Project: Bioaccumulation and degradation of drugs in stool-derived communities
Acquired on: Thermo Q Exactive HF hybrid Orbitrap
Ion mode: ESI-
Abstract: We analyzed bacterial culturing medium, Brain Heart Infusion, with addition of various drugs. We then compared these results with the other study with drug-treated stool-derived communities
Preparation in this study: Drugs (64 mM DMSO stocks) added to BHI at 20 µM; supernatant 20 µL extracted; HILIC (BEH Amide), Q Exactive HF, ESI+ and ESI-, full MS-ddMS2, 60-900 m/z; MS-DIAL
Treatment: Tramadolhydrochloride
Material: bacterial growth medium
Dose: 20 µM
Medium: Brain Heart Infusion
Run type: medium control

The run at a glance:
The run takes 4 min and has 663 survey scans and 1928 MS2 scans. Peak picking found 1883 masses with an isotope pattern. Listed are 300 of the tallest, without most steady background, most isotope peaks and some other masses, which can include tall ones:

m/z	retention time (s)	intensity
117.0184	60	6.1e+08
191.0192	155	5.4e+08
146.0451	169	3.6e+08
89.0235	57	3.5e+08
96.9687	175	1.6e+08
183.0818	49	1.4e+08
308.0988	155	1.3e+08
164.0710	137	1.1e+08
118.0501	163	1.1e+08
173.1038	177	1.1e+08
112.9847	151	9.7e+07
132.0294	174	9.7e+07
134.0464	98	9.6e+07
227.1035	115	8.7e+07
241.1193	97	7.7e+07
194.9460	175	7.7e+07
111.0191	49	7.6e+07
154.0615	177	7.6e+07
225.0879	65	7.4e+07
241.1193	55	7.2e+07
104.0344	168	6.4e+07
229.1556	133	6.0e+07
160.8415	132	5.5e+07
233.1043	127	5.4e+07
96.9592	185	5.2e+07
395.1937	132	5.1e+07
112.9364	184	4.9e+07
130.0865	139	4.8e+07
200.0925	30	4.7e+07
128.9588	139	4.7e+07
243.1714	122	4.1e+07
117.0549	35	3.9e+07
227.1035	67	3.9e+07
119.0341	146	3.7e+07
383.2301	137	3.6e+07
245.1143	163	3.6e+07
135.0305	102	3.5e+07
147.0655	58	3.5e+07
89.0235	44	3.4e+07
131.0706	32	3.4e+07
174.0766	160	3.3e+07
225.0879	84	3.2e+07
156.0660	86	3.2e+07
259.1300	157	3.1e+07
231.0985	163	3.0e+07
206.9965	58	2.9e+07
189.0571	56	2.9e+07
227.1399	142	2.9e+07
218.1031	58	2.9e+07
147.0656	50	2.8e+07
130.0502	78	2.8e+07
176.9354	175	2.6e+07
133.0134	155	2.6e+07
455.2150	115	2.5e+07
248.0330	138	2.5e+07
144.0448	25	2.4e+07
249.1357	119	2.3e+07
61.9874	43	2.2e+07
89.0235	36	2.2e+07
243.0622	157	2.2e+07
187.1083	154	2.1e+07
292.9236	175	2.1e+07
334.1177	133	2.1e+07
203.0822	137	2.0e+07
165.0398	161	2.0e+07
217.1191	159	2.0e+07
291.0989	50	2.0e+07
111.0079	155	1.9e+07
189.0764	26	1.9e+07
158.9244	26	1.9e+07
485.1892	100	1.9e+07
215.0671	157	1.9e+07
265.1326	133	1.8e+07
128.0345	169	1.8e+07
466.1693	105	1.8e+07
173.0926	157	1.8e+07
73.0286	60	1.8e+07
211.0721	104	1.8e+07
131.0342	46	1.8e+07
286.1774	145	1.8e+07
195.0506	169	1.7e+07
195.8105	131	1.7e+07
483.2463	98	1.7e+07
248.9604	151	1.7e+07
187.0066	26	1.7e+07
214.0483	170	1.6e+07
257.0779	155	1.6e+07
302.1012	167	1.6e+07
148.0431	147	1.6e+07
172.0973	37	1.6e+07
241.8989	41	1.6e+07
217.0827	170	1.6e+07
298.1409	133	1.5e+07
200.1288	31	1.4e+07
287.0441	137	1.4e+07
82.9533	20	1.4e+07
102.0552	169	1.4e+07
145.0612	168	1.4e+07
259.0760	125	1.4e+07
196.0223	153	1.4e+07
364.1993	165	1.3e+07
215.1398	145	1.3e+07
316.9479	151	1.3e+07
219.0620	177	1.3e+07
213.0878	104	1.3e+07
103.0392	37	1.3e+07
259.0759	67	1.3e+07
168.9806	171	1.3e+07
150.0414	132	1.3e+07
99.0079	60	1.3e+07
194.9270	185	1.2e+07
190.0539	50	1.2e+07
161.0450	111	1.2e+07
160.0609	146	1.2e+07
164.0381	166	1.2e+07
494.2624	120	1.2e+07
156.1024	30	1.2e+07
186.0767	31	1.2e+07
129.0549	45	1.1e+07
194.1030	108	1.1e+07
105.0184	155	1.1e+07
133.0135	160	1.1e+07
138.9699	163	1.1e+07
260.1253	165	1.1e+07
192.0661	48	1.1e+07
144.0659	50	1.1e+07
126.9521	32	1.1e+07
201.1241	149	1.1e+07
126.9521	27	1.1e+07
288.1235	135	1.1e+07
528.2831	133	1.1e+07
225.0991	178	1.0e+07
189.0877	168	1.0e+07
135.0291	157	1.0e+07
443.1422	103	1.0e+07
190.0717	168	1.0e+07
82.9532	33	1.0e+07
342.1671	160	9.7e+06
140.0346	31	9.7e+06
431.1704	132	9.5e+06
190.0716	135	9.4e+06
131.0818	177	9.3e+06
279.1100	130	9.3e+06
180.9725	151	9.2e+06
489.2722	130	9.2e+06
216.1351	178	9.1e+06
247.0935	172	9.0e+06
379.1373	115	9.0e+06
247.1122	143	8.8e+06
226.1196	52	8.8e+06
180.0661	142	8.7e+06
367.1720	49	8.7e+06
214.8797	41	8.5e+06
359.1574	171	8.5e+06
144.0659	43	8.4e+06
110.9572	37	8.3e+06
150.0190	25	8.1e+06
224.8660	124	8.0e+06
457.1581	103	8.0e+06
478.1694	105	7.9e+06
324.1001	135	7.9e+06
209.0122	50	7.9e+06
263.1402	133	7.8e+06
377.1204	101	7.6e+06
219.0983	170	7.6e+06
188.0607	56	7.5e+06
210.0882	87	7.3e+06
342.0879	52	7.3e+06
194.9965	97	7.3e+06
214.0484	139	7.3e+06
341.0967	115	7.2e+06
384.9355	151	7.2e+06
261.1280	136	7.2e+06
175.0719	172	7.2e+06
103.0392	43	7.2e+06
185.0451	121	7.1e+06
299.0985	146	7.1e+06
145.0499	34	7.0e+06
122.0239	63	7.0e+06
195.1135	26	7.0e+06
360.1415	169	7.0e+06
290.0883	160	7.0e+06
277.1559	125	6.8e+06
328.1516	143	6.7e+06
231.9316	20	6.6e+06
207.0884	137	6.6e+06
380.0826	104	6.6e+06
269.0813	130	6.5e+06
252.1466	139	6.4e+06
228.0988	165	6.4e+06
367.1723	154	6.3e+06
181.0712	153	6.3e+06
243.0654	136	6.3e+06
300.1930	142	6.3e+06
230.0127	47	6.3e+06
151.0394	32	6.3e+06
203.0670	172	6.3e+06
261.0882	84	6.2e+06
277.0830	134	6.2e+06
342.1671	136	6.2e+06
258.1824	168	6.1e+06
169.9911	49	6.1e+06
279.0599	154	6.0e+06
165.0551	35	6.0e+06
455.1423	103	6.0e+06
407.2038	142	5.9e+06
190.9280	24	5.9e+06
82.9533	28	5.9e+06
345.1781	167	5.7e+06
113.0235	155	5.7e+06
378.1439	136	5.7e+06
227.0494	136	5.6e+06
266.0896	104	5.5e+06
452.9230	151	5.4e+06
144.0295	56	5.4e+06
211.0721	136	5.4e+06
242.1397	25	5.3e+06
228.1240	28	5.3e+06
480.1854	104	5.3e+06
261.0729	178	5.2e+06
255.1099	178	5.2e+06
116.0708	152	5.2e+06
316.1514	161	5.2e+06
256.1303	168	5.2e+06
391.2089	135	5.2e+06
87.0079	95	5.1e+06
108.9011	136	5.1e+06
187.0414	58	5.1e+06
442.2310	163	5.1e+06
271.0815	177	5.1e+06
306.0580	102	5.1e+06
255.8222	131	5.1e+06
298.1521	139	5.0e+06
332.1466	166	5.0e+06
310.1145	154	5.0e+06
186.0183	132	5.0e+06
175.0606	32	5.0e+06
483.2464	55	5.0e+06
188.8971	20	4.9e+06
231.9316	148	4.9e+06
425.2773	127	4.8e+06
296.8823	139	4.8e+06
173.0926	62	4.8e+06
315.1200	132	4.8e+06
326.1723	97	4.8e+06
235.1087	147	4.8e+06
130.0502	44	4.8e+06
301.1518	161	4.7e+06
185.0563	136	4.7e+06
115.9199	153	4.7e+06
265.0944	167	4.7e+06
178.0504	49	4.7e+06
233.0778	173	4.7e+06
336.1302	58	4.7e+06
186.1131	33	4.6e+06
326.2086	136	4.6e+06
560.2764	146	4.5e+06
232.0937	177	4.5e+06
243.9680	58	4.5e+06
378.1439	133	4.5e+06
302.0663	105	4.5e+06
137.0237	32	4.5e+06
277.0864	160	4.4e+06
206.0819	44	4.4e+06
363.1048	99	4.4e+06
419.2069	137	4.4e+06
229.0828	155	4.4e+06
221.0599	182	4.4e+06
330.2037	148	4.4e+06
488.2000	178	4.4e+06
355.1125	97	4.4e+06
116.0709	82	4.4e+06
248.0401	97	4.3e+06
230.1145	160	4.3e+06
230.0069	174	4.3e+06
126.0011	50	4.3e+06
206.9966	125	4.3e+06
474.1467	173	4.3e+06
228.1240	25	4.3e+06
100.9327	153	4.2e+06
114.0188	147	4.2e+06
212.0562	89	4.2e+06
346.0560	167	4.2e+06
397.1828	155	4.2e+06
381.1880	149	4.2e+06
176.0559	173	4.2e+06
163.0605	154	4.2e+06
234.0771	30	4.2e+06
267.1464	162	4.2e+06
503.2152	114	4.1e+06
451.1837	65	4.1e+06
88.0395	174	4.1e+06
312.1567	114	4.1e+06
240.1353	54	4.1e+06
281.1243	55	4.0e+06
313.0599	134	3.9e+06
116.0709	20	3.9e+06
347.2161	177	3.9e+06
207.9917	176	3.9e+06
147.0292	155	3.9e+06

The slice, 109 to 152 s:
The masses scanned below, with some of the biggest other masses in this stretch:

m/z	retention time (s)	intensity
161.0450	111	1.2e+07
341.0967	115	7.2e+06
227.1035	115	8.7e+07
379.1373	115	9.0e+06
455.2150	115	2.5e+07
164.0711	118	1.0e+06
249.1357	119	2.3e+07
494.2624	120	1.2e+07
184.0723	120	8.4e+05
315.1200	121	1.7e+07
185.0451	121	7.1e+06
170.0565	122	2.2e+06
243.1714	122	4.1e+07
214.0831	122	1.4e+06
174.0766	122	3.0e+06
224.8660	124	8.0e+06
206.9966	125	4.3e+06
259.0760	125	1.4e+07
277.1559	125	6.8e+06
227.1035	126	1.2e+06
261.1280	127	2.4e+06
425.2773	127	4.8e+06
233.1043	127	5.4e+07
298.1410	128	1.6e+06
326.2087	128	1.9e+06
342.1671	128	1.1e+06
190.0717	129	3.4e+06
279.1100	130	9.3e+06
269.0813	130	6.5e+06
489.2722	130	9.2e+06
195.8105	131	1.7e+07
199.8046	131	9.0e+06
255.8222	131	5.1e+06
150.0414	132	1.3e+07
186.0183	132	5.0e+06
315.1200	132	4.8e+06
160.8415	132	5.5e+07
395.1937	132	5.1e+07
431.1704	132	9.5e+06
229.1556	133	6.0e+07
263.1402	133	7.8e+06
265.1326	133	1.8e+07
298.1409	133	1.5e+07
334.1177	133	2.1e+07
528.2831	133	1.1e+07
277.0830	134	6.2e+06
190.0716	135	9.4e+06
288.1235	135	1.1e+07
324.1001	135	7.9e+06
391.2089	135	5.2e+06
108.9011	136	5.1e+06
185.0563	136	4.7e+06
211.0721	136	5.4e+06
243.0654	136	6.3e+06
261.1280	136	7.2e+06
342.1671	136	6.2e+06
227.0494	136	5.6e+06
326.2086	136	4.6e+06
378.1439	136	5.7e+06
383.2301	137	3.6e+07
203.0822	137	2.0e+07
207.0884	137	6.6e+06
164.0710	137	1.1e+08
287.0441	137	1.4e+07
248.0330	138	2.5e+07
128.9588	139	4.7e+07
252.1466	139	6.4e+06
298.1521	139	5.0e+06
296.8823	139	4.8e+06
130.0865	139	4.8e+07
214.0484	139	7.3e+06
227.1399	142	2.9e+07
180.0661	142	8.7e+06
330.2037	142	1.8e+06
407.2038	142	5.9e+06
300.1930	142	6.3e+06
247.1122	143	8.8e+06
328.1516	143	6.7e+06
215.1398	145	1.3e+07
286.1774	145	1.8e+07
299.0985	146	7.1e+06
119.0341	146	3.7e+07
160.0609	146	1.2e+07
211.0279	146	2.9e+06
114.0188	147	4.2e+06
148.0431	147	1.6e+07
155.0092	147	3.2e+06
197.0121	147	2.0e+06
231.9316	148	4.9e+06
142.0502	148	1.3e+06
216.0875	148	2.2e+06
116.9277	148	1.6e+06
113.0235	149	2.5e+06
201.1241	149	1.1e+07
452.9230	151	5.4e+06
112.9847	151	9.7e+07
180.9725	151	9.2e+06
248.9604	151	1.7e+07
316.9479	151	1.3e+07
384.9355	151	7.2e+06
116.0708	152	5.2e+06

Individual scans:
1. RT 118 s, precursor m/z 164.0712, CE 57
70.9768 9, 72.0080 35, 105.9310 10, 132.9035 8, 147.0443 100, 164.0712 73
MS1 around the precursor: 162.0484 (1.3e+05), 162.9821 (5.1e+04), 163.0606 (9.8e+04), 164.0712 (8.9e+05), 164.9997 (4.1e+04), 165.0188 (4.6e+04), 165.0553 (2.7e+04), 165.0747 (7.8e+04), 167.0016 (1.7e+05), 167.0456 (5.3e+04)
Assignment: Likely formula C9H11NO2 ([M-H]-, ion C9H10NO2-). (p = 0.96).
Candidates for C9H11NO2 [M-H]-, with the chance of each:
Phenylalanine, NC(Cc1ccccc1)C(=O)O (0.39)
something else (0.61)
Peak formulas, by exact mass:
164.0712 C9H10NO2- (precursor)
147.0443 C9H7O2- (NH3 lost)
72.0080 C2H2NO2- (C7H8 lost)

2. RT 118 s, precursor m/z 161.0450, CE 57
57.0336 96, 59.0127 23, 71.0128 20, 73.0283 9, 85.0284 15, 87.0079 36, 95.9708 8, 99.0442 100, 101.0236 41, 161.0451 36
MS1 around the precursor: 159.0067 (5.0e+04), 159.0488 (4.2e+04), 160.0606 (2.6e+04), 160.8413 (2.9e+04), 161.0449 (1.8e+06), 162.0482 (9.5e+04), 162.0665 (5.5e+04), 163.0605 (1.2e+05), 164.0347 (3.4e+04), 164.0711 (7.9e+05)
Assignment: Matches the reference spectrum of Meglutol. Formula C6H10O5, ion [M-H]-, structure O=C(O)CC(C)(O)CC(=O)O.
Peak formulas, by exact mass:
161.0451 C6H9O5- (precursor)
101.0236 C4H5O3- (*C(C)(O)CC(=O)O)
99.0442 C5H7O2- (CH2O3 lost)
73.0283 C3H5O2- (C3H4O3 lost)
59.0127 C2H3O2- acetate or sugar cross-ring ion
57.0336 C3H5O- (C3H4O4 lost)

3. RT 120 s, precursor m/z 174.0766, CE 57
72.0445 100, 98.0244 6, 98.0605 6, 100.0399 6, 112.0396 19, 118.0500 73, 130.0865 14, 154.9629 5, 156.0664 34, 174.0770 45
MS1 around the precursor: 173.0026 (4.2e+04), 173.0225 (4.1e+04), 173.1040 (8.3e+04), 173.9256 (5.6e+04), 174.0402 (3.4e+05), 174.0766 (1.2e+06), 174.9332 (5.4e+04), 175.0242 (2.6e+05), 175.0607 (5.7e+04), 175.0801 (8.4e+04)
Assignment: Ion formula C7H12NO4-; adduct and structure open. (p = 1.00). Class: Carboxylic acids and derivatives.
Peak formulas, by exact mass:
174.0770 C7H12NO4- (precursor)
156.0664 C7H10NO3- (H2O lost)
130.0865 C6H12NO2- (CO2 lost)
118.0500 C4H8NO3- (C3H4O lost)
112.0396 C5H6NO2- (C2H6O2 lost)
100.0399 C4H6NO2- (C3H6O2 lost)
98.0605 C5H8NO- (C2H4O3 lost)
98.0244 C4H4NO2- (C3H8O2 lost)
72.0445 C3H6NO- (C4H6O3 lost)

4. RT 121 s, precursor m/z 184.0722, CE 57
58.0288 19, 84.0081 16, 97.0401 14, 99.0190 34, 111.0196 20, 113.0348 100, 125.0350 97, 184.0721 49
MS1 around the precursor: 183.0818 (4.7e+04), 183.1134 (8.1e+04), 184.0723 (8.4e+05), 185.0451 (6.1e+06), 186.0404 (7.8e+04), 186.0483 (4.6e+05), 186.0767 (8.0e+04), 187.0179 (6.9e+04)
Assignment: Likely formula C7H11N3O3 ([M-H]-, ion C7H10N3O3-). (p = 0.99).
Candidates for C7H11N3O3 [M-H]-, with the chance of each:
3-[(2S)-3,6-dioxopiperazin-2-yl]propanamide, NC(=O)CCC1NC(=O)CNC1=O (in silico) (0.15)
2-(5-methyl-3,6-dioxopiperazin-2-yl)acetamide, CC1NC(=O)C(CC(N)=O)NC1=O (0.03)
something else (0.82)
Peak formulas, by exact mass:
184.0721 C7H10N3O3- (precursor)
125.0350 C5H5N2O2- (C2H5NO lost)
113.0348 C4H5N2O2- (C3H5NO lost)
111.0196 C4H3N2O2- (C3H7NO lost)
99.0190 C3H3N2O2- (C4H7NO lost)
97.0401 C4H5N2O- (C3H5NO2 lost)
84.0081 C3H2NO2- (C4H8N2O lost)
58.0288 C2H4NO- (C5H6N2O2 lost)

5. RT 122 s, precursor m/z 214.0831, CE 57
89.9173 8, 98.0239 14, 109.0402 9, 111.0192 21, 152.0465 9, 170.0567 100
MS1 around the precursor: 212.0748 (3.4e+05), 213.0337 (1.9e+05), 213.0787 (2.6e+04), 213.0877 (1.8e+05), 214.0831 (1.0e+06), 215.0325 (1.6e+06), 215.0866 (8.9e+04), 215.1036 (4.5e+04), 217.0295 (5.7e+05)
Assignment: Likely formula C8H13N3O4 ([M-H]-, ion C8H12N3O4-). (p = 0.99).
Candidates for C8H13N3O4 [M-H]-, with the chance of each:
CC(O)C1NC(=O)C(CC(N)=O)NC1=O (in silico) (0.06)
CC(O)C1NC(=O)CNC(=O)CNC1=O (in silico) (0.04)
something else (0.90)
Peak formulas, by exact mass:
170.0567 C6H8N3O3- (C2H4O lost)
152.0465 C6H6N3O2- (C2H6O2 lost)
111.0192 C4H3N2O2- (C4H9NO2 lost)
109.0402 C5H5N2O- (C3H7NO3 lost)
98.0239 C4H4NO2- (C4H8N2O2 lost)

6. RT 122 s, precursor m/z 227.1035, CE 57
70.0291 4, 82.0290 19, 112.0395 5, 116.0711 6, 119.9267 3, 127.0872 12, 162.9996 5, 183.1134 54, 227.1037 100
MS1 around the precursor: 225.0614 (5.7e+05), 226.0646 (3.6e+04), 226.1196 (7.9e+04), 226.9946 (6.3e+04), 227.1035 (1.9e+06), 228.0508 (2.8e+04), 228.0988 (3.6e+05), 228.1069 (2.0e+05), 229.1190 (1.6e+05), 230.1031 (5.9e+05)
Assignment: Ion formula C10H15N2O4-; adduct and structure open. (p = 1.00).
Peak formulas, by exact mass:
227.1037 C10H15N2O4- (precursor)
183.1134 C9H15N2O2- (CO2 lost)
127.0872 C6H11N2O- (C4H4O3 lost)
116.0711 C5H10NO2- (C5H5NO2 lost)
112.0395 C5H6NO2- (C5H9NO2 lost)
82.0290 C4H4NO- (C6H11NO3 lost)
70.0291 C3H4NO- (C7H11NO3 lost)

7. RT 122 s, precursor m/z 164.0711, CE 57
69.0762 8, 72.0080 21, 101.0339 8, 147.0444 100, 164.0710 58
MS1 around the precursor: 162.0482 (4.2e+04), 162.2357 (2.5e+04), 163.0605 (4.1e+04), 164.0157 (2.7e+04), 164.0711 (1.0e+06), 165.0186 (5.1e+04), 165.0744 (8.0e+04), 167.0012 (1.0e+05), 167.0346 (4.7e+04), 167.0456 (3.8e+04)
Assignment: Likely formula C9H11NO2 ([M-H]-, ion C9H10NO2-). (p = 0.94).
Candidates for C9H11NO2 [M-H]-, with the chance of each:
Phenylalanine, NC(Cc1ccccc1)C(=O)O (0.40)
something else (0.60)
Peak formulas, by exact mass:
164.0710 C9H10NO2- (precursor)
147.0444 C9H7O2- (NH3 lost)
72.0080 C2H2NO2- (C7H8 lost)

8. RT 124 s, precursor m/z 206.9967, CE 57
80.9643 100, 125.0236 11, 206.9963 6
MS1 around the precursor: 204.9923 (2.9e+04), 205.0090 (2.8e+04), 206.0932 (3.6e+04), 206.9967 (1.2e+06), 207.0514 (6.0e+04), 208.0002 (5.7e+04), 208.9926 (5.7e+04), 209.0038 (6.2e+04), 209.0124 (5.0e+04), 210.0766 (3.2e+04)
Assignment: Ion formula C6H7O6S-; adduct and structure open. (p = 0.98).
Peak formulas, by exact mass:
206.9963 C6H7O6S- (precursor)
125.0236 C6H5O3- (H2O3S lost)
80.9643 HO3S- (C6H6O3 lost)

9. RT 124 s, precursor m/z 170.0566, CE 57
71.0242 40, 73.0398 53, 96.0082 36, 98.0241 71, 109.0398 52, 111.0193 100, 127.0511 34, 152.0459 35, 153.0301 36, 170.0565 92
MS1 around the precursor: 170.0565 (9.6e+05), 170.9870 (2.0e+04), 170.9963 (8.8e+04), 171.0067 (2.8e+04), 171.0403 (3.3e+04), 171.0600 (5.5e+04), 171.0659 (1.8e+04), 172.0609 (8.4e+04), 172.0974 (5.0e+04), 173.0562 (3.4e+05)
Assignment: Appears at about the same time as scan 5, whose fragments include this mass, so it may be a piece broken off in the ion source. From this scan alone: Ion formula C6H8N3O3-; adduct and structure open. (p = 1.00). Class: Carboxylic acids and derivatives. May be an in-source fragment.
Peak formulas, by exact mass:
170.0565 C6H8N3O3- (precursor)
153.0301 C6H5N2O3- (NH3 lost)
152.0459 C6H6N3O2- (H2O lost)
127.0511 C5H7N2O2- (HNCO lost)
111.0193 C4H3N2O2- (C2H5NO lost)
109.0398 C5H5N2O- (CH3NO2 lost)
98.0241 C4H4NO2- (C2H4N2O lost)
96.0082 C4H2NO2- (C2H6N2O lost)
73.0398 C2H5N2O- (C4H3NO2 lost)
71.0242 C2H3N2O- (C4H5NO2 lost)

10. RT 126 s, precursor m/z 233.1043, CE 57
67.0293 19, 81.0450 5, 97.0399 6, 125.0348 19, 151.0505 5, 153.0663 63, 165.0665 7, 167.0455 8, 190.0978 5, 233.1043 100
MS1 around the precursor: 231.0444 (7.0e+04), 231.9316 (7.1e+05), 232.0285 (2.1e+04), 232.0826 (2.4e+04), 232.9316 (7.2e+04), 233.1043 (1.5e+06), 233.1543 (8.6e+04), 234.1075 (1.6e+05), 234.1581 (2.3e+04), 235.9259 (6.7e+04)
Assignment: Level 3: C11H14N4O2 | [M-H]- | Cyclo(his-pro) or isomer | O=C1NC(Cc2cnc[nH]2)C(=O)N2CCCC12.
Peak formulas, by exact mass:
233.1043 C11H13N4O2- (precursor)
190.0978 C10H12N3O- (HNCO lost)
165.0665 C8H9N2O2- (C3H4N2 lost)
153.0663 C7H9N2O2- (C4H4N2 lost)
151.0505 C7H7N2O2- (C4H6N2 lost)
125.0348 C5H5N2O2- (C6H8N2 lost)
97.0399 C4H5N2O- (C7H8N2O lost)
81.0450 C4H5N2- (C7H8N2O2 lost)
67.0293 C3H3N2- (C8H10N2O2 lost)

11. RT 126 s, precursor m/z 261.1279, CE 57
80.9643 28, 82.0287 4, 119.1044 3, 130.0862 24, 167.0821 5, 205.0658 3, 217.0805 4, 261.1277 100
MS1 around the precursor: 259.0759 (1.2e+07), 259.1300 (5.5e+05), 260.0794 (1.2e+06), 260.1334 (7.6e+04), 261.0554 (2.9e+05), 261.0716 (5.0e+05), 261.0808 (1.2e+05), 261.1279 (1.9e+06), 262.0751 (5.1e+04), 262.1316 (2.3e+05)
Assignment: Tentative composition C11H21N2O3S-. (p = 0.64).
Candidates for C11H22N2O3S [M-H]-, with the chance of each:
methionylisoleucine, CCC(C)C(NC(=O)C(N)CCSC)C(=O)O (0.15)
Met-Leu, CSCCC(N)C(=O)NC(CC(C)C)C(=O)O (0.07)
something else (0.78)
Peak formulas, by exact mass:
261.1277 C11H21N2O3S- (precursor)
205.0658 C7H13N2O3S- (C4H8 lost)
167.0821 C8H11N2O2-
130.0862 C6H12NO2- (C5H9NOS lost)
82.0287 C4H4NO- (C7H17NO2S lost)
80.9643 HO3S- (C11H20N2 lost)

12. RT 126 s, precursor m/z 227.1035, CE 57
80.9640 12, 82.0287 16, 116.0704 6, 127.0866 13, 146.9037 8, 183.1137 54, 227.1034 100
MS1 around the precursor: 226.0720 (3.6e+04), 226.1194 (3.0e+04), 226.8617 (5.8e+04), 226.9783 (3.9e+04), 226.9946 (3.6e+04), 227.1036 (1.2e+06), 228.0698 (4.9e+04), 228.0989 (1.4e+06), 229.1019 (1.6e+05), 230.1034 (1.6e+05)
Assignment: Ion formula C10H15N2O4-; adduct and structure open. (p = 1.00). Class: Carboxylic acids and derivatives.
Peak formulas, by exact mass:
227.1034 C10H15N2O4- (precursor)
183.1137 C9H15N2O2- (CO2 lost)
127.0866 C6H11N2O- (C4H4O3 lost)
116.0704 C5H10NO2- (C5H5NO2 lost)
82.0287 C4H4NO- (C6H11NO3 lost)

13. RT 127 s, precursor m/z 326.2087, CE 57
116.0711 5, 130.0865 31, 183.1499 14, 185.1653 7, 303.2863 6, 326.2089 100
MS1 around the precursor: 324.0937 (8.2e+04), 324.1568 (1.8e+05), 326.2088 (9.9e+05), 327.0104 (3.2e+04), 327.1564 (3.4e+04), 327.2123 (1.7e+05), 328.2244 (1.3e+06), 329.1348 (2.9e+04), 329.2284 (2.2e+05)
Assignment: Likely formula C16H29N3O4 ([M-H]-, ion C16H28N3O4-). (p = 0.98).
Candidates for C16H29N3O4 [M-H]-, with the chance of each:
Diprotin B, CC(C)CC(NC(=O)C1CCCN1C(=O)C(N)C(C)C)C(=O)O (0.12)
CCC(C)C(NC(=O)C1CCCN1C(=O)C(N)C(C)C)C(=O)O (0.04)
something else (0.84)
Peak formulas, by exact mass:
326.2089 C16H28N3O4- (precursor)
185.1653 C10H21N2O- (C6H7NO3 lost)
183.1499 C10H19N2O- (C6H9NO3 lost)
130.0865 C6H12NO2- (C10H16N2O2 lost)
116.0711 C5H10NO2-

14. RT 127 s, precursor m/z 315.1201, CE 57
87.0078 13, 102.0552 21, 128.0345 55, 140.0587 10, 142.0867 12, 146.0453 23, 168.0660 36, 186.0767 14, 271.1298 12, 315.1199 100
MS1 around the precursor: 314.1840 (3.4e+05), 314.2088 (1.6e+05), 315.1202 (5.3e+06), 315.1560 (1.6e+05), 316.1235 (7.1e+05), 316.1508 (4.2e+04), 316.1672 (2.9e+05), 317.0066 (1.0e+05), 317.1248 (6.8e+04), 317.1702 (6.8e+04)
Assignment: Ion formula C13H19N2O7-; adduct and structure open. (p = 1.00).
Peak formulas, by exact mass:
315.1199 C13H19N2O7- (precursor)
271.1298 C12H19N2O5- (CO2 lost)
186.0767 C8H12NO4- (C5H7NO3 lost)
168.0660 C8H10NO3- (C5H9NO4 lost)
146.0453 C5H8NO4- (C8H11NO3 lost)
142.0867 C7H12NO2- (C6H7NO5 lost)
128.0345 C5H6NO3- (C8H13NO4 lost)
102.0552 C4H8NO2-
87.0078 C3H3O3-

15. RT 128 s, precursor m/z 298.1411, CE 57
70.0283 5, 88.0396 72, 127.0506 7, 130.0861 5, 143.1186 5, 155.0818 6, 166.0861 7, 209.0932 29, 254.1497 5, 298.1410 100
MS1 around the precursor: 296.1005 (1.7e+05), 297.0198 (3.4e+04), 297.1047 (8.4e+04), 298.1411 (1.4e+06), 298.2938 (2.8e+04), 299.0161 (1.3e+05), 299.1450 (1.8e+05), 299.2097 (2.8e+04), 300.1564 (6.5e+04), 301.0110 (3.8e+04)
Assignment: Ion formula C13H20N3O5-; adduct and structure open. (p = 1.00).
Peak formulas, by exact mass:
298.1410 C13H20N3O5- (precursor)
254.1497 C12H20N3O3- (CO2 lost)
209.0932 C10H13N2O3- (C3H7NO2 lost)
166.0861 C9H12NO2- (C4H8N2O3 lost)
155.0818 C7H11N2O2- (C6H9NO3 lost)
143.1186 C7H15N2O- (C6H5NO4 lost)
130.0861 C6H12NO2- (C7H8N2O3 lost)
127.0506 C5H7N2O2- (C8H13NO3 lost)
88.0396 C3H6NO2-
70.0283 C3H4NO-

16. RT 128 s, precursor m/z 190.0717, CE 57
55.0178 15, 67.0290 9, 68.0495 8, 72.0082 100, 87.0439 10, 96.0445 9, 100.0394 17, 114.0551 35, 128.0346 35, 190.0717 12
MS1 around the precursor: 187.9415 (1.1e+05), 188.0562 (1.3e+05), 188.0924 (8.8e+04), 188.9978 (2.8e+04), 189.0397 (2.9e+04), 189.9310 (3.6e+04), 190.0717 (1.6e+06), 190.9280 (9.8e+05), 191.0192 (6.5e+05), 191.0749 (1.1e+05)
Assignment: Likely formula C7H13NO5 ([M-H]-, ion C7H12NO5-). (p = 0.99).
Candidates for C7H13NO5 [M-H]-, with the chance of each:
COC(=O)C(C)NC(CO)C(=O)O (in silico) (0.07)
COC(=O)C(CO)NC(C)C(=O)O (in silico) (0.03)
something else (0.90)
Peak formulas, by exact mass:
190.0717 C7H12NO5- (precursor)
128.0346 C5H6NO3- (C2H6O2 lost)
114.0551 C5H8NO2- (C2H4O3 lost)
100.0394 C4H6NO2- (C3H6O3 lost)
96.0445 C5H6NO- (C2H6O4 lost)
87.0439 C4H7O2- (C3H5NO3 lost)
72.0082 C2H2NO2- (C5H10O3 lost)
68.0495 C4H6N- (C3H6O5 lost)
55.0178 C3H3O- (C4H9NO4 lost)

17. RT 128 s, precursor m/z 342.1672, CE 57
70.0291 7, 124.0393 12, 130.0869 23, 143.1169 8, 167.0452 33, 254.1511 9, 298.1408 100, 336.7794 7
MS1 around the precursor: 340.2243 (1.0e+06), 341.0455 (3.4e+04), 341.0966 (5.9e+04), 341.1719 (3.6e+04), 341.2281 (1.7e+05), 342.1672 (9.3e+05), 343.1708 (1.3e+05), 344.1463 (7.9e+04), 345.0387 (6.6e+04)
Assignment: Likely formula C15H25N3O6 ([M-H]-, ion C15H24N3O6-). (p = 0.97).
Candidates for C15H25N3O6 [M-H]-, with the chance of each:
CCC(C)C(NC(=O)C(NC(=O)C1CCC(=O)N1)C(C)O)C(=O)O (in silico) (0.06)
CC(C)CC(NC(=O)C(NC(=O)C1CCC(=O)N1)C(C)O)C(=O)O (in silico) (0.05)
something else (0.89)
Peak formulas, by exact mass:
298.1408 C13H20N3O5- (C2H4O lost)
254.1511 C12H20N3O3- (C3H4O3 lost)
167.0452 C7H7N2O3- (C8H17NO3 lost)
143.1169 C7H15N2O- (C8H9NO5 lost)
130.0869 C6H12NO2-
124.0393 C6H6NO2-
70.0291 C3H4NO-

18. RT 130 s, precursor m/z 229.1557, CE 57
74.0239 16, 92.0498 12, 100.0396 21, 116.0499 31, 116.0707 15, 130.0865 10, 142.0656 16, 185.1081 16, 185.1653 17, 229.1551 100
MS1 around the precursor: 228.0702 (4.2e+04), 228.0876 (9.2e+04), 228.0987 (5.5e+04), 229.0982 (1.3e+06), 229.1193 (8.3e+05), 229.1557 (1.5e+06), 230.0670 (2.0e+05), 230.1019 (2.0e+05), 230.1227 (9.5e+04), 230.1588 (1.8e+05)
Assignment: Likely formula C11H22N2O3 ([M-H]-, ion C11H21N2O3-). (p = 0.98).
Candidates for C11H22N2O3 [M-H]-, with the chance of each:
Valylleucine, CC(C)CC(NC(=O)C(N)C(C)C)C(=O)O (0.10)
ValylIsoleucine, CCC(C)C(NC(=O)C(N)C(C)C)C(=O)O (0.06)
2-(3-aminopentanoylamino)-4-methylpentanoic acid, CCC(N)CC(=O)NC(CC(C)C)C(=O)O (0.03)
something else (0.81)
Peak formulas, by exact mass:
229.1551 C11H21N2O3- (precursor)
185.1653 C10H21N2O- (CO2 lost)
130.0865 C6H12NO2- (C5H9NO lost)
116.0707 C5H10NO2- (C6H11NO lost)
116.0499 C8H6N-
100.0396 C4H6NO2- (C7H15NO lost)
92.0498 C6H6N-
74.0239 C2H4NO2- (C9H17NO lost)

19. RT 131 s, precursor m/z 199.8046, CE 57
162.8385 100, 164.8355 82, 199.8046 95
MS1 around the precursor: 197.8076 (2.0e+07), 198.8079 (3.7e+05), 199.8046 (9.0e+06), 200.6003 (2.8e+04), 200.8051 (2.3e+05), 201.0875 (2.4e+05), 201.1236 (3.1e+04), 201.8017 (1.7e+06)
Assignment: Reads as inorganic or metal-containing ion. (p = 0.65)

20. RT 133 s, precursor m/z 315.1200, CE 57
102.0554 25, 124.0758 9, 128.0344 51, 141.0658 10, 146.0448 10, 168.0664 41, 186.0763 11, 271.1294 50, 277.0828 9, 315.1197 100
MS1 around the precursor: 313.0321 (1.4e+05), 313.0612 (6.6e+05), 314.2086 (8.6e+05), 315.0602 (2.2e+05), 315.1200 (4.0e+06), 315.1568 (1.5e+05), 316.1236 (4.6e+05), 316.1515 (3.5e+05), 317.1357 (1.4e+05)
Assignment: Likely formula C13H20N2O7 ([M-H]-, ion C13H19N2O7-). (p = 0.97). Class: Carboxylic acids and derivatives.
Candidates for C13H20N2O7 [M-H]-, with the chance of each:
CC(=O)C(=O)NC(C(=O)NC(CCC(=O)O)C(=O)O)C(C)C (in silico) (0.11)
something else (0.89)
Peak formulas, by exact mass:
315.1197 C13H19N2O7- (precursor)
271.1294 C12H19N2O5- (CO2 lost)
186.0763 C8H12NO4- (C5H7NO3 lost)
168.0664 C8H10NO3- (C5H9NO4 lost)
146.0448 C5H8NO4- (C8H11NO3 lost)
141.0658 C6H9N2O2- (C7H10O5 lost)
128.0344 C5H6NO3- (C8H13NO4 lost)
124.0758 C7H10NO- (C6H9NO6 lost)
102.0554 C4H8NO2-

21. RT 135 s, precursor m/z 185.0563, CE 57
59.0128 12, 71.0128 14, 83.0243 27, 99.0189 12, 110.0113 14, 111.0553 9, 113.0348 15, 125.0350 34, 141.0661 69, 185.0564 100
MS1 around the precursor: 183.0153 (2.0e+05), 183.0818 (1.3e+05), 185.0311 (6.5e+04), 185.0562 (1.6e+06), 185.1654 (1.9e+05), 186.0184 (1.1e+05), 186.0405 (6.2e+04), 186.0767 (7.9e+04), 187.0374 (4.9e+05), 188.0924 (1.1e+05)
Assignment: Ion formula C7H9N2O4-; adduct and structure open. (p = 1.00).
Peak formulas, by exact mass:
185.0564 C7H9N2O4- (precursor)
141.0661 C6H9N2O2- (CO2 lost)
125.0350 C5H5N2O2- (C2H4O2 lost)
113.0348 C4H5N2O2- (C3H4O2 lost)
111.0553 C5H7N2O- (C2H2O3 lost)
99.0189 C3H3N2O2- (C4H6O2 lost)
83.0243 C3H3N2O- (C4H6O3 lost)
71.0128 C3H3O2- (C4H6N2O2 lost)
59.0128 C2H3O2- (C5H6N2O2 lost)

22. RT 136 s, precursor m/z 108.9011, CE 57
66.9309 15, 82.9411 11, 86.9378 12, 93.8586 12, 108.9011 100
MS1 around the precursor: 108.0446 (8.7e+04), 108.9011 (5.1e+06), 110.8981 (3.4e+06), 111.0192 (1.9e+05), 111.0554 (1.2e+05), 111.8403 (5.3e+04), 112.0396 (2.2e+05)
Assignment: Reads as inorganic or metal-containing ion. (p = 0.65)

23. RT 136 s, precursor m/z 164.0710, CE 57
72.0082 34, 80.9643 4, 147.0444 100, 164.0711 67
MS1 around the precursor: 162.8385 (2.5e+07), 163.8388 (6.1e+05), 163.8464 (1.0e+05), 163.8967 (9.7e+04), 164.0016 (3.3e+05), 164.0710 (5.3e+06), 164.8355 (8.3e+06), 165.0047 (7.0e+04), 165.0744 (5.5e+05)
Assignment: Ion formula C9H10NO2-; adduct and structure open. (p = 1.00).
Peak formulas, by exact mass:
164.0711 C9H10NO2- (precursor)
147.0444 C9H7O2- (NH3 lost)
72.0082 C2H2NO2- (C7H8 lost)

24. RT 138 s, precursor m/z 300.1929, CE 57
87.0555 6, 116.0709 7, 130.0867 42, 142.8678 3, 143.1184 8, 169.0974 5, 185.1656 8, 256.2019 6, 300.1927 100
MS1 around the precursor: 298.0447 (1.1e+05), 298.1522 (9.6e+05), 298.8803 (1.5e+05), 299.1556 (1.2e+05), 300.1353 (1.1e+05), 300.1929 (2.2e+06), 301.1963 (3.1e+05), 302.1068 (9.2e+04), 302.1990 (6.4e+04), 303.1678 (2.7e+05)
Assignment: Likely formula C14H27N3O4 ([M-H]-, ion C14H26N3O4-). (p = 1.00).
Candidates for C14H27N3O4 [M-H]-, with the chance of each:
Ala-Val-Leu, CC(C)CC(NC(=O)C(NC(=O)C(C)N)C(C)C)C(=O)O (0.23)
Ala-Val-Ile, CCC(C)C(NC(=O)C(NC(=O)C(C)N)C(C)C)C(=O)O (0.17)
something else (0.60)
Peak formulas, by exact mass:
300.1927 C14H26N3O4- (precursor)
256.2019 C13H26N3O2- (CO2 lost)
185.1656 C10H21N2O- (C4H5NO3 lost)
169.0974 C8H13N2O2- (C6H13NO2 lost)
143.1184 C7H15N2O- (C7H11NO3 lost)
130.0867 C6H12NO2- (C8H14N2O2 lost)
116.0709 C5H10NO2- (C9H16N2O2 lost)
87.0555 C3H7N2O-

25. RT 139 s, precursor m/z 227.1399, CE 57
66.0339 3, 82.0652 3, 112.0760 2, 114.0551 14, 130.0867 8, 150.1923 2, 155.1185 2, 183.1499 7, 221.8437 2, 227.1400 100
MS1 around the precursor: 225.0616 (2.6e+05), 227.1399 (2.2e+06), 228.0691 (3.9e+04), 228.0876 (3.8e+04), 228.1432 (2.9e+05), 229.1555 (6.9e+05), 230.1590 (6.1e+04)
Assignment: Likely formula C11H20N2O3 ([M-H]-, ion C11H19N2O3-). (p = 0.98).
Peak formulas, by exact mass:
227.1400 C11H19N2O3- (precursor)
183.1499 C10H19N2O- (CO2 lost)
155.1185 C8H15N2O- (C3H4O2 lost)
130.0867 C6H12NO2- (C5H7NO lost)
114.0551 C5H8NO2- (C6H11NO lost)
112.0760 C6H10NO- (C5H9NO2 lost)
82.0652 C5H8N- (C6H11NO3 lost)
66.0339 C4H4N- (C7H15NO3 lost)

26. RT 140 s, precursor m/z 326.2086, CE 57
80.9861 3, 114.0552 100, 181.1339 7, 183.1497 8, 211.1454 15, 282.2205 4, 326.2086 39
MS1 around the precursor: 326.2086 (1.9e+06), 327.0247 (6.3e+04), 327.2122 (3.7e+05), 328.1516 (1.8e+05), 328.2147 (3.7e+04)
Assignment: Likely formula C16H29N3O4 ([M-H]-, ion C16H28N3O4-). (p = 0.99).
Peak formulas, by exact mass:
326.2086 C16H28N3O4- (precursor)
211.1454 C11H19N2O2- (C5H9NO2 lost)
183.1497 C10H19N2O- (C6H9NO3 lost)
181.1339 C10H17N2O- (C6H11NO3 lost)
114.0552 C5H8NO2-

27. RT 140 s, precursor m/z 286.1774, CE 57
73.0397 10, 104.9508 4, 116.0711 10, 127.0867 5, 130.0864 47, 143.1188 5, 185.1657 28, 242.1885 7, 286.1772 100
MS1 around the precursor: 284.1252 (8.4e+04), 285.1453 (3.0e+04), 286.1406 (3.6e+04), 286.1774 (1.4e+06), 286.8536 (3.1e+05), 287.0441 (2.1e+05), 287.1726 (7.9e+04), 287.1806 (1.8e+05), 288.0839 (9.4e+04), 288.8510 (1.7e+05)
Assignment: Likely formula C13H25N3O4 ([M-H]-, ion C13H24N3O4-). (p = 0.98).
Candidates for C13H25N3O4 [M-H]-, with the chance of each:
Gly-Val-Leu, CC(C)CC(NC(=O)C(NC(=O)CN)C(C)C)C(=O)O (0.05)
Gly-Val-Ile, CCC(C)C(NC(=O)C(NC(=O)CN)C(C)C)C(=O)O (0.05)
something else (0.90)
Peak formulas, by exact mass:
286.1772 C13H24N3O4- (precursor)
185.1657 C10H21N2O- (C3H3NO3 lost)
143.1188 C7H15N2O- (C6H9NO3 lost)
130.0864 C6H12NO2- (C7H12N2O2 lost)
127.0867 C6H11N2O- (C7H13NO3 lost)
116.0711 C5H10NO2- (C8H14N2O2 lost)
73.0397 C2H5N2O-

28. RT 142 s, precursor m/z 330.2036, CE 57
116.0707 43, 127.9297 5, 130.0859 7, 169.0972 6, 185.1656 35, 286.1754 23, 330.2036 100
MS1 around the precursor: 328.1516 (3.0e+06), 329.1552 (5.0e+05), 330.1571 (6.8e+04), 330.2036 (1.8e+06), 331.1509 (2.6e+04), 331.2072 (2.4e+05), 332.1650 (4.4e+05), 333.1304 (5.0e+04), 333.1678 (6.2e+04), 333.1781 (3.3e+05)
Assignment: Likely formula C15H29N3O5 ([M-H]-, ion C15H28N3O5-). (p = 0.99).
Candidates for C15H29N3O5 [M-H]-, with the chance of each:
Thr-Leu-Val, CC(C)CC(NC(=O)C(N)C(C)O)C(=O)NC(C(=O)O)C(C)C (0.15)
Thr-Ile-Val, CCC(C)C(NC(=O)C(N)C(C)O)C(=O)NC(C(=O)O)C(C)C (0.13)
something else (0.72)
Peak formulas, by exact mass:
330.2036 C15H28N3O5- (precursor)
286.1754 C13H24N3O4- (C2H4O lost)
185.1656 C10H21N2O- (C5H7NO4 lost)
169.0972 C8H13N2O2- (C7H15NO3 lost)
130.0859 C6H12NO2-
116.0707 C5H10NO2-

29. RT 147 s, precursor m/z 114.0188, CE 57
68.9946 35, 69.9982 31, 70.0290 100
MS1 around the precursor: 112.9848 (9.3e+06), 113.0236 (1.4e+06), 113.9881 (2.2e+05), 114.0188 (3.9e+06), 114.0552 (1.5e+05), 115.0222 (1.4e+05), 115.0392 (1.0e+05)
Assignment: Likely formula C4H5NO3 ([M-H]-, ion C4H4NO3-). (p = 0.81).
Candidates for C4H5NO3 [M-H]-, with the chance of each:
Maleamic acid, NC(=O)C=CC(=O)O (0.37)
4-hydroxyiminobut-2-enoic acid, O=C(O)C=CC=NO (0.05)
4-oxoazetidine-2-carboxylic acid, O=C1CC(C(=O)O)N1 (0.05)
something else (0.53)
Peak formulas, by exact mass:
70.0290 C3H4NO- (CO2 lost)

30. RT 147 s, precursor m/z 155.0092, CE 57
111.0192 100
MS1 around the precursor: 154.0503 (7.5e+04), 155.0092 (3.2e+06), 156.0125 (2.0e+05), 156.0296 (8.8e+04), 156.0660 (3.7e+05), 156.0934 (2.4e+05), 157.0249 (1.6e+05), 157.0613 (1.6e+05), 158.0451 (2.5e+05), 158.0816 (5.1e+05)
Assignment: [M-H]- of C5H4N2O4; best candidate, uncertain: Orotic acid, O=C(O)c1cc(O)nc(O)n1. (p = 0.56).
Candidates for C5H4N2O4 [M-H]-, with the chance of each:
Orotic acid, O=C(O)c1cc(O)nc(O)n1 (0.56)
something else (0.44)
Peak formulas, by exact mass:
111.0192 C4H3N2O2- (CO2 lost)

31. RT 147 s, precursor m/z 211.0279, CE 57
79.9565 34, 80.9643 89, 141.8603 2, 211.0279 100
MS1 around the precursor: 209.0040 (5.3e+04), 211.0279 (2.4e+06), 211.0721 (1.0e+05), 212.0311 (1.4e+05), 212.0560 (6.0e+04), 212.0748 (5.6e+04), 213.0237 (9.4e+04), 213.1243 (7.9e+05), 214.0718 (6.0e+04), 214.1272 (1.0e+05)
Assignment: Likely formula C6H12O6S ([M-H]-, ion C6H11O6S-). (p = 0.73).
Peak formulas, by exact mass:
211.0279 C6H11O6S- (precursor)
80.9643 HO3S- (C6H10O3 lost)

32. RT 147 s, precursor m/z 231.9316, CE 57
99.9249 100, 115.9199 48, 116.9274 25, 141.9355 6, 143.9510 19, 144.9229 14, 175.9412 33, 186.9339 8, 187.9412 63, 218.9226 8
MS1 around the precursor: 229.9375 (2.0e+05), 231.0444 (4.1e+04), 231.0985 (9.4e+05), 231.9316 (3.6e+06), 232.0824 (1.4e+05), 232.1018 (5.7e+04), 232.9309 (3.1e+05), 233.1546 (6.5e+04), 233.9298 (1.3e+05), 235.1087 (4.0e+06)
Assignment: Reads as inorganic or metal-containing ion. (p = 0.80)

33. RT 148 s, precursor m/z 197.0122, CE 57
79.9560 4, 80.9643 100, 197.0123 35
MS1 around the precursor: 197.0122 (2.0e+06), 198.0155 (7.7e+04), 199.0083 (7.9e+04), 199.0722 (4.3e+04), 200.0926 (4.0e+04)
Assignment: Likely formula C5H10O6S ([M-H]-, ion C5H9O6S-). (p = 0.89).
Peak formulas, by exact mass:
197.0123 C5H9O6S- (precursor)
80.9643 HO3S- (C5H8O3 lost)

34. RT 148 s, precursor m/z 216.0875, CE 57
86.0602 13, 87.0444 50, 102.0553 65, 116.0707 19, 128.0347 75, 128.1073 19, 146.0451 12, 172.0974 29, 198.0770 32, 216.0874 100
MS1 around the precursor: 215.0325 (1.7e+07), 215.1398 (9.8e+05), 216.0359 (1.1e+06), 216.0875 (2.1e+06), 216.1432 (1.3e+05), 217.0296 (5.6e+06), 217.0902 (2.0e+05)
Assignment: Likely 2-(butanoylamino)pentanedioic acid, CCCC(=O)NC(CCC(=O)O)C(=O)O (C9H15NO5, [M-H]-). (p = 0.72).
Candidates for C9H15NO5 [M-H]-, with the chance of each:
2-(butanoylamino)pentanedioic acid, CCCC(=O)NC(CCC(=O)O)C(=O)O (0.72)
2-(2-methylpropanoylamino)pentanedioic acid, CC(C)C(=O)NC(CCC(=O)O)C(=O)O (in silico) (0.05)
something else (0.23)
Peak formulas, by exact mass:
216.0874 C9H14NO5- (precursor)
198.0770 C9H12NO4- (H2O lost)
172.0974 C8H14NO3- (CO2 lost)
146.0451 C5H8NO4- (*NC(CCC(=O)O)C(=O)O)
128.1073 C7H14NO- (C2O4 lost)
128.0347 C5H6NO3- (C4H8O2 lost)
116.0707 C5H10NO2- (C4H4O3 lost)
102.0553 C4H8NO2- (C5H6O3 lost)
87.0444 C4H7O2- (C5H7NO3 lost)
86.0602 C4H8NO- (*NC(=O)CCC)

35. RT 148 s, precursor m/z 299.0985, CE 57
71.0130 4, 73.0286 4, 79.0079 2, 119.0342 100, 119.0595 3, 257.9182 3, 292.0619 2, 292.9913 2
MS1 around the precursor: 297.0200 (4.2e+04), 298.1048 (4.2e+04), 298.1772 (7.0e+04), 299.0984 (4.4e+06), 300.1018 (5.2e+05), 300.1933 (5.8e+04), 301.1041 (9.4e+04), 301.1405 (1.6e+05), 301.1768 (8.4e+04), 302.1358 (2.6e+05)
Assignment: Tentative composition C10H19O10-. Another ion of the same compound would help confirm this. (p = 0.80).
Peak formulas, by exact mass:
119.0342 C4H7O4- (C6H12O6 lost)
73.0286 C3H5O2-
71.0130 C3H3O2-

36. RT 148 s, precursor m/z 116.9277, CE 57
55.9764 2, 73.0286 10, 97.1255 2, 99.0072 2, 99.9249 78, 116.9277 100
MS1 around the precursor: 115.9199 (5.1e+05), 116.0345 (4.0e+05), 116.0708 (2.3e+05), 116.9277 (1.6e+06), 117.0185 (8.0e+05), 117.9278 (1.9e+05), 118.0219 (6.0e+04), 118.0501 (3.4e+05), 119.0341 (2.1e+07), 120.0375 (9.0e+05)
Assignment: Reads as inorganic or metal-containing ion. (p = 0.65)

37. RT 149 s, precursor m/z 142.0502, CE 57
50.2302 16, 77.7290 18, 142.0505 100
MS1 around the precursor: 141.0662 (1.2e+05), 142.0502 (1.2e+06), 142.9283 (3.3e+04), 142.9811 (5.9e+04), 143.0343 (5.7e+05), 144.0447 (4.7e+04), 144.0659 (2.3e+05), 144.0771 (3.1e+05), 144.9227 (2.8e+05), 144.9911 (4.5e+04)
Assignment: Tentative composition C6H8NO3-. Another ion of the same compound would help confirm this.

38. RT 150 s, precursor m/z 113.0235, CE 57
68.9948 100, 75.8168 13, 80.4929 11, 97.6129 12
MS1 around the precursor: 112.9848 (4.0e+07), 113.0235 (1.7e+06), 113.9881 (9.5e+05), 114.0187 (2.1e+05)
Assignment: Ion formula C5H5O3-; adduct and structure open. A better scan would help confirm this. Much of the strong signal is not assigned to this ion. The spectrum may be mixed.

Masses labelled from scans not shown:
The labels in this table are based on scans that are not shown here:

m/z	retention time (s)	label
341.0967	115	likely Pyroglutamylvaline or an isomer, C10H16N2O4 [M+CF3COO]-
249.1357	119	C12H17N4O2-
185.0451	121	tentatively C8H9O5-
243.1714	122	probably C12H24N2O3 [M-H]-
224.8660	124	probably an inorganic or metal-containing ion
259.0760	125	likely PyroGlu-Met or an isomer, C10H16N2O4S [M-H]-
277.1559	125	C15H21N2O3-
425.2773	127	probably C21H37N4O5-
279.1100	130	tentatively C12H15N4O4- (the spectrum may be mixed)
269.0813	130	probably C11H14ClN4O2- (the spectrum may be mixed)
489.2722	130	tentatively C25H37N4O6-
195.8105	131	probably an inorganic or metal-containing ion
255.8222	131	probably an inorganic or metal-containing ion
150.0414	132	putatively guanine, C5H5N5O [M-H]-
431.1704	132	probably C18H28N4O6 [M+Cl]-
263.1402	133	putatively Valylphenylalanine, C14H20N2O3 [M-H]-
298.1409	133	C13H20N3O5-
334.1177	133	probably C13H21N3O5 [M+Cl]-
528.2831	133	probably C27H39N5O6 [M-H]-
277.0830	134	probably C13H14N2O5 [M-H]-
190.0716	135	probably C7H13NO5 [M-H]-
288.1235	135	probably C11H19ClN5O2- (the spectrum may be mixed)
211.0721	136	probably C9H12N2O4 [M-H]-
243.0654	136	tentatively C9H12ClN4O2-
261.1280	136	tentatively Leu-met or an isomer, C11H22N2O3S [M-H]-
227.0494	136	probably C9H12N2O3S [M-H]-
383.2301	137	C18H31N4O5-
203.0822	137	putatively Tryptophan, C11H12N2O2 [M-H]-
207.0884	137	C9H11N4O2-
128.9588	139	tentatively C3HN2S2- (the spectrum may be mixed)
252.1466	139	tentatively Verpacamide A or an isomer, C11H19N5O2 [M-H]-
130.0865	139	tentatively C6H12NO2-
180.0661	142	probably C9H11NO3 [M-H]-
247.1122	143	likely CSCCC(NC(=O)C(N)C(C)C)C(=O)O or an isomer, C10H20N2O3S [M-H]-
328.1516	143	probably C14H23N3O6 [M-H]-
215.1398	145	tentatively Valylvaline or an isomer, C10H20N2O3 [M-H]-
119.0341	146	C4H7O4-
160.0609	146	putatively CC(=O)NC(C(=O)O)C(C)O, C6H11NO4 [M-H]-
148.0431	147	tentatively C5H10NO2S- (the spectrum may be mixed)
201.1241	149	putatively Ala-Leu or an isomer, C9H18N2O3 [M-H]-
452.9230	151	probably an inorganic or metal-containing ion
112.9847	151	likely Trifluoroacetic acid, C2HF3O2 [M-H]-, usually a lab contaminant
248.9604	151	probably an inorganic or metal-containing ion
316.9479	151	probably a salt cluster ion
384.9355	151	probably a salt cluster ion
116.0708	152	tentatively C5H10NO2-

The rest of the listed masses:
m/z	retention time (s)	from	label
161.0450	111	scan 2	putatively Meglutol, C6H10O5 [M-H]-
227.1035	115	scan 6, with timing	probably [M-H]- of the molecule that gives 341.0967 (likely Pyroglutamylvaline or an isomer)
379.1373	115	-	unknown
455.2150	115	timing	probably [2M-H]- of the molecule that gives 341.0967 (likely Pyroglutamylvaline or an isomer)
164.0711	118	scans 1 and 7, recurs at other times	probably C9H11NO2 [M-H]- (perhaps background, or a peak's tail)
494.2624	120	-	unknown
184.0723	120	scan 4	probably C7H11N3O3 [M-H]-
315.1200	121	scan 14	C13H19N2O7-
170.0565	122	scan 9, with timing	C6H8N3O3-, probably an in-source fragment of the molecule that gives 214.0831 (C8H13N3O4)
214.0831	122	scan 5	probably C8H13N3O4 [M-H]-
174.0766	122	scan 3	C7H12NO4-
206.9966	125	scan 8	C6H7O6S-
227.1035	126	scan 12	C10H15N2O4-
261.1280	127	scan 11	tentatively C11H21N2O3S-
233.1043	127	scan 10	tentatively Cyclo(his-pro) or an isomer, C11H14N4O2 [M-H]-
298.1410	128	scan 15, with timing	C13H20N3O5-, probably an in-source fragment of the molecule that gives 342.1671 (C15H25N3O6)
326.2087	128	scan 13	probably C16H29N3O4 [M-H]-
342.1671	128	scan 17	probably C15H25N3O6 [M-H]-
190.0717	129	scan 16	probably C7H13NO5 [M-H]-
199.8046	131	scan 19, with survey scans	probably an isotope peak of 197.8076
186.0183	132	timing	probably [M+Cl]- of the molecule that gives 150.0414 (putatively guanine)
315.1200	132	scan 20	probably C13H20N2O7 [M-H]-
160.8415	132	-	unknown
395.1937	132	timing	probably [M-H]- of the molecule that gives 431.1704 (C18H28N4O6)
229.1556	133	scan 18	probably C11H22N2O3 [M-H]-
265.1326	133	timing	probably [M+Cl]- of the molecule that gives 229.1556 (C11H22N2O3)
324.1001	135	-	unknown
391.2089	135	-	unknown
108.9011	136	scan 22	probably an inorganic or metal-containing ion
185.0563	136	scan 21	C7H9N2O4-
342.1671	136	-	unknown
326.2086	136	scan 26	probably C16H29N3O4 [M-H]-
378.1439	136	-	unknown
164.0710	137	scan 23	C9H10NO2-
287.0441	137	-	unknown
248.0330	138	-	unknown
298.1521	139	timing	probably [M+HCOO]- of the molecule that gives 252.1466 (tentatively Verpacamide A or an isomer)
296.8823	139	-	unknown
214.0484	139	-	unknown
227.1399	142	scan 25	probably C11H20N2O3 [M-H]-
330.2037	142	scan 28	probably C15H29N3O5 [M-H]-
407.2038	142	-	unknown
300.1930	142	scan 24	probably C14H27N3O4 [M-H]-
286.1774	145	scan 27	probably C13H25N3O4 [M-H]-
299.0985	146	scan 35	tentatively C10H19O10-
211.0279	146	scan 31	probably C6H12O6S [M-H]-
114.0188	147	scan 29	probably C4H5NO3 [M-H]-
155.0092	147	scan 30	tentatively Orotic acid, C5H4N2O4 [M-H]-
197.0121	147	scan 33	probably C5H10O6S [M-H]-
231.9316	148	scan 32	probably an inorganic or metal-containing ion
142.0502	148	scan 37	tentatively C6H8NO3-
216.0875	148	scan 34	likely 2-(butanoylamino)pentanedioic acid, C9H15NO5 [M-H]-
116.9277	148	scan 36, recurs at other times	probably an inorganic or metal-containing ion (perhaps background, or a peak's tail)
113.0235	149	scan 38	probably C5H5O3- (the spectrum may be mixed)
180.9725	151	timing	probably [M-H+HCOONa]- of the molecule that gives 112.9847 (likely Trifluoroacetic acid), usually a lab contaminant

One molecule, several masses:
- At 115 s, 3 masses probably come from one molecule, likely Pyroglutamylvaline or an isomer (C10H16N2O4): 341.0967 [M+CF3COO]-, 227.1035 [M-H]- and 455.2150 [2M-H]-.
- At 122 s, 2 masses probably come from one molecule, C8H13N3O4: 214.0831 [M-H]- and 170.0565 fragment.
- At 128 s, 2 masses probably come from one molecule, C15H25N3O6: 342.1671 [M-H]- and 298.1410 fragment.
- At 132 s, 2 masses probably come from one molecule, putatively guanine (C5H5N5O): 150.0414 [M-H]- and 186.0183 [M+Cl]-.
- At 132 s, 2 masses probably come from one molecule, C18H28N4O6: 431.1704 [M+Cl]- and 395.1937 [M-H]-.
- At 133 s, 2 masses probably come from one molecule, C11H22N2O3: 229.1556 [M-H]- and 265.1326 [M+Cl]-.
- At 139 s, 2 masses probably come from one molecule, tentatively Verpacamide A or an isomer (C11H19N5O2): 252.1466 [M-H]- and 298.1521 [M+HCOO]-.
- At 151 s, 2 masses probably come from one molecule, likely Trifluoroacetic acid (C2HF3O2), usually a lab contaminant: 112.9847 [M-H]- and 180.9725 [M-H+HCOONa]-.